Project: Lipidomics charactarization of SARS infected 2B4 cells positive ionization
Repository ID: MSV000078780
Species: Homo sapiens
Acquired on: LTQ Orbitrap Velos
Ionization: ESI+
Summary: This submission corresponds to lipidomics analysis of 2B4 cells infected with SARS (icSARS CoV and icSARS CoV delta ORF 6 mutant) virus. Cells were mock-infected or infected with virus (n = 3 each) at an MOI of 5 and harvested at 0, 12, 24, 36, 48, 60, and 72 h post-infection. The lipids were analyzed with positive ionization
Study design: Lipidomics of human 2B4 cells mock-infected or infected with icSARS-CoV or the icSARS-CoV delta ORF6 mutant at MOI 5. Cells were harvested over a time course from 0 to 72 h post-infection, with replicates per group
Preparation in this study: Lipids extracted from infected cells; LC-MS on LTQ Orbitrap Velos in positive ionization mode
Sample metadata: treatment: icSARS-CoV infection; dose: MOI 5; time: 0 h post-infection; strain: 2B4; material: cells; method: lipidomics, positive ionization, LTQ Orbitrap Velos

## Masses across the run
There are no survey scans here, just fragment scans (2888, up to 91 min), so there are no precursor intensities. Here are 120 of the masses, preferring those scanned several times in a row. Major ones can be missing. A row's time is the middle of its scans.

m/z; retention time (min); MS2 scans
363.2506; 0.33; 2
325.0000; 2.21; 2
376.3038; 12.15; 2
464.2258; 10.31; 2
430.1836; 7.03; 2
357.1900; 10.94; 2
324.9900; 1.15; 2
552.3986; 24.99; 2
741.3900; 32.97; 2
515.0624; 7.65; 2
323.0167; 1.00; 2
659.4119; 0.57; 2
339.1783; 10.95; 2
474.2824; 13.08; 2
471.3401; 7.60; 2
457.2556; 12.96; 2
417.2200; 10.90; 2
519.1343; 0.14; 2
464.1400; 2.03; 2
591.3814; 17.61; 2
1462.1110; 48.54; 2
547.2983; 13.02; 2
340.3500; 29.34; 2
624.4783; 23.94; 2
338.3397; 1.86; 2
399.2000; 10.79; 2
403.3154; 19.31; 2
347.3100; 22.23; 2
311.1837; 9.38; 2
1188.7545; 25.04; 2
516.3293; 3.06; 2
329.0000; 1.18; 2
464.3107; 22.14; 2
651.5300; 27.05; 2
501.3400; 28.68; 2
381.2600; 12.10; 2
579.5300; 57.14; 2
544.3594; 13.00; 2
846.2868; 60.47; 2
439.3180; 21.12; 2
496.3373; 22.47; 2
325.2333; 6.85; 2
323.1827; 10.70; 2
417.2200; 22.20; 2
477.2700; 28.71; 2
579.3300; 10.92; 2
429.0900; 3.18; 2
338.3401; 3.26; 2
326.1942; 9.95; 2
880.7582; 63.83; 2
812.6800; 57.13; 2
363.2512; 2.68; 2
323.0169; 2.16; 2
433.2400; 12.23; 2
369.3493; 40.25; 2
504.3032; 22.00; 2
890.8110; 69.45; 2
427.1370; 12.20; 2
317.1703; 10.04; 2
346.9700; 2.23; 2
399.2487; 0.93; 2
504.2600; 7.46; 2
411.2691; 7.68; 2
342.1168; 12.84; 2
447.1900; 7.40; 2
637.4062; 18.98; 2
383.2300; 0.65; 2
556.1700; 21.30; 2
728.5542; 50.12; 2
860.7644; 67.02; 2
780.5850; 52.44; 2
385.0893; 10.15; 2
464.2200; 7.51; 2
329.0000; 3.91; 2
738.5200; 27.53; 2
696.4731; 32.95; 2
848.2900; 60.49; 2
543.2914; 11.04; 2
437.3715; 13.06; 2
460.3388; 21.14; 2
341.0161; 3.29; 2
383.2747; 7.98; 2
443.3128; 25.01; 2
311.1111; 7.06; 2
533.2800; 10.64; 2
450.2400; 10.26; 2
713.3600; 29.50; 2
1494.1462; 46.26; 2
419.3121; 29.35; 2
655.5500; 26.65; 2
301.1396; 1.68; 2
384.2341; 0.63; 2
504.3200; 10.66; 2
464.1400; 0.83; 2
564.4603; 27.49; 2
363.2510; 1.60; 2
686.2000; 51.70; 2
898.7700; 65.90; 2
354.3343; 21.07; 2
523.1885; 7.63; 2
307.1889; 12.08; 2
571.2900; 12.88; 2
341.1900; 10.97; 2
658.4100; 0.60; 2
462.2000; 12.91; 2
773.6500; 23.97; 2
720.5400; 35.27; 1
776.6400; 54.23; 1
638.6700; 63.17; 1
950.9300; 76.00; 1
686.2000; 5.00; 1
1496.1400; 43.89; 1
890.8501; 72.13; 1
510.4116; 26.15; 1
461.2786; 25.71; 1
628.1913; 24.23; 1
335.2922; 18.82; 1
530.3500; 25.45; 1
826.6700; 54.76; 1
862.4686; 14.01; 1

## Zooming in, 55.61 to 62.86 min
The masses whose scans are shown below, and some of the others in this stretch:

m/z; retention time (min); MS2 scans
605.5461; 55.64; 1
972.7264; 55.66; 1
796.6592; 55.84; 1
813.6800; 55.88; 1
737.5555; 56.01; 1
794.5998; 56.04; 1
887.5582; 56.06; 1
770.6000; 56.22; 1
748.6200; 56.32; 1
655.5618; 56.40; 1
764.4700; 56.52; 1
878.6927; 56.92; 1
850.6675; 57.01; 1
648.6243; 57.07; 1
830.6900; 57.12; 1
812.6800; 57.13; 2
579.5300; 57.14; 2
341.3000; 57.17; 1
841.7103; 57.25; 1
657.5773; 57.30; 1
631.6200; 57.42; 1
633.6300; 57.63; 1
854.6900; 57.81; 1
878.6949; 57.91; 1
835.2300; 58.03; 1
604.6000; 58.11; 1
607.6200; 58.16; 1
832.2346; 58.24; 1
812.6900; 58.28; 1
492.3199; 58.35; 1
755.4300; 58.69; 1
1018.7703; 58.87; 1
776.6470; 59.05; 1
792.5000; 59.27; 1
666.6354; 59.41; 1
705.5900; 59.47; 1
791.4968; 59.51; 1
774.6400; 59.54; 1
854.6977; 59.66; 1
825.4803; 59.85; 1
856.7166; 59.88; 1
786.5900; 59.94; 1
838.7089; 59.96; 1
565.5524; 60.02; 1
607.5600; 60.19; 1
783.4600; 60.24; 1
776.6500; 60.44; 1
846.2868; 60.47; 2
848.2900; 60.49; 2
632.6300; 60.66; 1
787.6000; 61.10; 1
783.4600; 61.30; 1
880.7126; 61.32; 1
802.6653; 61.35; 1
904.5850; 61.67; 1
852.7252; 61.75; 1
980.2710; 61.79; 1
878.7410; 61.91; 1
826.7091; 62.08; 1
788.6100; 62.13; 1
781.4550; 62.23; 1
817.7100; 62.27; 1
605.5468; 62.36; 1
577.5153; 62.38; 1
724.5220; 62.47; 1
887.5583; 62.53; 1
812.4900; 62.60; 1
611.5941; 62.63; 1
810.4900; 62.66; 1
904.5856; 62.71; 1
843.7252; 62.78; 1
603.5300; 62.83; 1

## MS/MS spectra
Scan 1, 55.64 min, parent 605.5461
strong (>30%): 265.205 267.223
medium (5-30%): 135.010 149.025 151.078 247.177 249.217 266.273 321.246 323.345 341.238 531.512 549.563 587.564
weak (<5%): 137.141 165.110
Best ion formula, uncertain: C39H73O4+. A better scan would help confirm this.

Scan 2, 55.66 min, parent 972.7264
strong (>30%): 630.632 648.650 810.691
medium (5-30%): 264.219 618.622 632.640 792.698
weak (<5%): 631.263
Composition C54H102NO13+; not identified further. A better scan would help confirm this.

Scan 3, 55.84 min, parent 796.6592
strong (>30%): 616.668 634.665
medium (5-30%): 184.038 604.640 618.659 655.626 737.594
Composition C47H90NO8+; not identified further. A better scan would help confirm this.

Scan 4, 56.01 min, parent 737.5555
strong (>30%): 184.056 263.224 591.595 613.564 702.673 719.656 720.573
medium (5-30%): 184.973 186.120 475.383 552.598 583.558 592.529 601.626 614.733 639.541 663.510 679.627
Best ion formula, uncertain: C42H78N2O6P+. A better scan would help confirm this.

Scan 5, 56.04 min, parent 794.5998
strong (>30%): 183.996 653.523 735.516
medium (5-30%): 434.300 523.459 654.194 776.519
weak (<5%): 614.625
Best ion formula, uncertain: C46H85NO7P+. A better scan would help confirm this.

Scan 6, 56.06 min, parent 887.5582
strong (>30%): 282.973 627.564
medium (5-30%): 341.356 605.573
Best ion formula, uncertain: C47H84O13P+. A better scan would help confirm this.

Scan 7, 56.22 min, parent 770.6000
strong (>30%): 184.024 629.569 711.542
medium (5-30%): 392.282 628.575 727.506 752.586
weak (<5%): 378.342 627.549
Best ion formula, uncertain: C44H85NO7P+. A better scan would help confirm this.

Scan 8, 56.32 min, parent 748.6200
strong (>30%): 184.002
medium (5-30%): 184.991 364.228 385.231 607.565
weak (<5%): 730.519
Best ion formula, uncertain: C42H87NO7P+. A better scan would help confirm this.

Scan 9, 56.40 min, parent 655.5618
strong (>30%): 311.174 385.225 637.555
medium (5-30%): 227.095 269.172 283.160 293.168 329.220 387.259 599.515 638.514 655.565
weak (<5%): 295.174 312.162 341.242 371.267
Best ion formula, uncertain: C43H75O4+. A better scan would help confirm this. Much of the strong signal is not assigned to this ion.

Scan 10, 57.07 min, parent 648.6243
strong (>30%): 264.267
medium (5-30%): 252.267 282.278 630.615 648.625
[M+H]+ of Cer 18:1;O2/24:1, C42H81NO3 (rule-based lipid annotation).
Fragment ions:
252.267 = C17H34N+
264.267 = C18H34N+
282.278 = C18H36NO+
630.615 = C42H80NO2+ (loss of H2O)
648.625 = C42H82NO3+ (precursor)

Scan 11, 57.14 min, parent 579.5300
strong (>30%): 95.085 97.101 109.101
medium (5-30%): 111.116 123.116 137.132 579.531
Best ion formula, uncertain: C37H71O4+.
Fragment ions:
95.085 = C7H11+
97.101 = C7H13+
109.101 = C8H13+
111.116 = C8H15+
123.116 = C9H15+
137.132 = C10H17+
579.531 = C37H71O4+ (precursor)

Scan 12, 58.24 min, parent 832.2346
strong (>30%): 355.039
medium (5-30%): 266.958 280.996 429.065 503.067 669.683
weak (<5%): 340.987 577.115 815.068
Reads as siloxane background ion. A better scan would help confirm this.

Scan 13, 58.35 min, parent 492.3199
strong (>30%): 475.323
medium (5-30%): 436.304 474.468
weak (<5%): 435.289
Best ion formula, uncertain: C28H47NO4P+. This ion alone may not settle the call.

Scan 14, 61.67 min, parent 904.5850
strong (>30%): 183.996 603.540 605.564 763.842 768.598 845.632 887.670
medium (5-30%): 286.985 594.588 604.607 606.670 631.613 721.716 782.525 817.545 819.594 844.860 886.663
Best ion formula, uncertain: C47H87NO13P+.

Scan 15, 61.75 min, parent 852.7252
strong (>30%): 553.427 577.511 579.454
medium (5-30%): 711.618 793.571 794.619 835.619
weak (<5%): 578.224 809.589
Composition C51H98NO8+; not identified further. A better scan would help confirm this.

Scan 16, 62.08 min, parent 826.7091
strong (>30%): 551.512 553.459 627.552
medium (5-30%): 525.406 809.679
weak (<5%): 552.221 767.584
Composition C49H96NO8+; not identified further. A better scan would help confirm this.

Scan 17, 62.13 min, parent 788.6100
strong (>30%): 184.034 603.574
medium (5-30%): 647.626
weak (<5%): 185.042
Best ion formula, uncertain: C44H87NO8P+. A better scan would help confirm this.

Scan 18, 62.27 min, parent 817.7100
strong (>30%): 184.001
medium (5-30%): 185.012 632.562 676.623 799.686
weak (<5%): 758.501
Composition C47H98N2O6P+; not identified further. A better scan would help confirm this.

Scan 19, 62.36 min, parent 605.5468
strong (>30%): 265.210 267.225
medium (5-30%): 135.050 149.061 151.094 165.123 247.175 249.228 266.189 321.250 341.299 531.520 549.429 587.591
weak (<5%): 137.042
Best ion formula, uncertain: C39H73O4+. A better scan would help confirm this.

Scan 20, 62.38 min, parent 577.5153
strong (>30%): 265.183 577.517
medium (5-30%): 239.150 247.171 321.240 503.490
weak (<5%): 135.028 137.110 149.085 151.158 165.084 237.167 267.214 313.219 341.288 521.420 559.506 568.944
Composition C37H69O4+; not identified further. A better scan would help confirm this.

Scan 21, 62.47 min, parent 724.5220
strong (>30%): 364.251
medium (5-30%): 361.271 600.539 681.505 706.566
Best ion formula, uncertain: C41H75NO7P+. Class: Glycerophospholipids.
Fragment ions:
361.271 = C23H37O3+

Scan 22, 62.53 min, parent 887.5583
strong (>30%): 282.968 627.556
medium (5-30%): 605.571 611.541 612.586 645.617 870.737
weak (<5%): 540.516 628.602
Best ion formula, uncertain: C47H84O13P+. A better scan would help confirm this.

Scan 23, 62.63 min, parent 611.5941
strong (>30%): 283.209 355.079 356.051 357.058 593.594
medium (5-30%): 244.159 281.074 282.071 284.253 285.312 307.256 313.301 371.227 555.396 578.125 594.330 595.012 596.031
Best ion formula, uncertain: C39H79O4+. A better scan would help confirm this. Much of the strong signal is not assigned to this ion.

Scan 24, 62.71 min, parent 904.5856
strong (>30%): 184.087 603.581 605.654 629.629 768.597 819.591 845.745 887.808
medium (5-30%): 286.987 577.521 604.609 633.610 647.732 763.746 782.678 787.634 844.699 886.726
Best ion formula, uncertain: C47H87NO13P+.

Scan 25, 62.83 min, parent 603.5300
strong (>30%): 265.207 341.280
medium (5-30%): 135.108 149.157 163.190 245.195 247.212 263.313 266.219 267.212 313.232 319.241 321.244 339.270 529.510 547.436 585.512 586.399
Best ion formula, uncertain: C39H71O4+. A better scan would help confirm this.

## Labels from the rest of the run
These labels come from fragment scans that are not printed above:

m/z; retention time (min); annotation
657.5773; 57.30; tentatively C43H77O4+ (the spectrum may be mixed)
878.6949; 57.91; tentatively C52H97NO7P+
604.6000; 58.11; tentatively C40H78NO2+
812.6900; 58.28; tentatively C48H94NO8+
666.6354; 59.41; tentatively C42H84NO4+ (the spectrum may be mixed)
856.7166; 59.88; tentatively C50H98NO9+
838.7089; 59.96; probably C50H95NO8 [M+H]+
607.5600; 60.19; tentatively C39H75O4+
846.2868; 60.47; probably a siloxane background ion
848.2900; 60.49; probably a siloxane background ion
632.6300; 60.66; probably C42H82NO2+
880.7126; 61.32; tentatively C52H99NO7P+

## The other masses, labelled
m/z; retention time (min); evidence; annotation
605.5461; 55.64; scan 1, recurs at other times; tentatively C39H73O4+ (perhaps background, or a peak's tail)
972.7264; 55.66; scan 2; probably C54H102NO13+
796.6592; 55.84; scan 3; probably C47H90NO8+
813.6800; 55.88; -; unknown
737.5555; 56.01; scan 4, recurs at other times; tentatively C42H78N2O6P+ (perhaps background, or a peak's tail)
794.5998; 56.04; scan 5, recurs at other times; tentatively C46H85NO7P+ (perhaps background, or a peak's tail)
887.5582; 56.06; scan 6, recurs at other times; tentatively C47H84O13P+ (perhaps background, or a peak's tail)
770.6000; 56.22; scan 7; tentatively C44H85NO7P+
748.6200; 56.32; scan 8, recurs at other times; tentatively C42H87NO7P+ (perhaps background, or a peak's tail)
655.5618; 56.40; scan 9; tentatively C43H75O4+ (the spectrum may be mixed)
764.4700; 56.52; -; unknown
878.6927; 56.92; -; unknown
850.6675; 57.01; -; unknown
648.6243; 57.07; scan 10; Cer 18:1;O2/24:1, C42H81NO3 [M+H]+
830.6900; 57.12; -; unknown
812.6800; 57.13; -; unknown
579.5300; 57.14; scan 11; tentatively C37H71O4+
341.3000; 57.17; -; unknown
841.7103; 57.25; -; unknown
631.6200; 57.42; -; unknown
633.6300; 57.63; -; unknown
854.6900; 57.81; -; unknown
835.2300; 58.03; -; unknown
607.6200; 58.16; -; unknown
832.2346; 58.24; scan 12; probably a siloxane background ion
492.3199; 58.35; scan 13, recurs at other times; tentatively C28H47NO4P+ (perhaps background, or a peak's tail)
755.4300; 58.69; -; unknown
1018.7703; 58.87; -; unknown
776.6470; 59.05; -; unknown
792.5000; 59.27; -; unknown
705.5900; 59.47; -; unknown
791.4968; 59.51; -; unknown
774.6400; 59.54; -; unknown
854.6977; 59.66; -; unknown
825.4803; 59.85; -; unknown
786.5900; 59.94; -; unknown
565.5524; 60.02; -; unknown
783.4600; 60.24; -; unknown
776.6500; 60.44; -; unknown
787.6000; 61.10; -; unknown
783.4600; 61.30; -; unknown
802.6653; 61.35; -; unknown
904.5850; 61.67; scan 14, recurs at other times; tentatively C47H87NO13P+ (perhaps background, or a peak's tail)
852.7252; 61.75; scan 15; probably C51H98NO8+
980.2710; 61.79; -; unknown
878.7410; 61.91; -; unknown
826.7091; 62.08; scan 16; probably C49H96NO8+
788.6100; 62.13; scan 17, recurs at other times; tentatively C44H87NO8P+ (perhaps background, or a peak's tail)
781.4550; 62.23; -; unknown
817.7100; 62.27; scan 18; probably C47H98N2O6P+
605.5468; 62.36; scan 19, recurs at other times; tentatively C39H73O4+ (perhaps background, or a peak's tail)
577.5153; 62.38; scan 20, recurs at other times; probably C37H69O4+ (perhaps background, or a peak's tail)
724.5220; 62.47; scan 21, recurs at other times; tentatively C41H75NO7P+ (perhaps background, or a peak's tail)
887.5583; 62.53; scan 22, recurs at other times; tentatively C47H84O13P+ (perhaps background, or a peak's tail)
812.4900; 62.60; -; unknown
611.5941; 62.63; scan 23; tentatively C39H79O4+ (the spectrum may be mixed)
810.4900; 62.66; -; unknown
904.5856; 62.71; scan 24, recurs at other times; tentatively C47H87NO13P+ (perhaps background, or a peak's tail)
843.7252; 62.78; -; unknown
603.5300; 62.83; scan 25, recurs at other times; tentatively C39H71O4+ (perhaps background, or a peak's tail)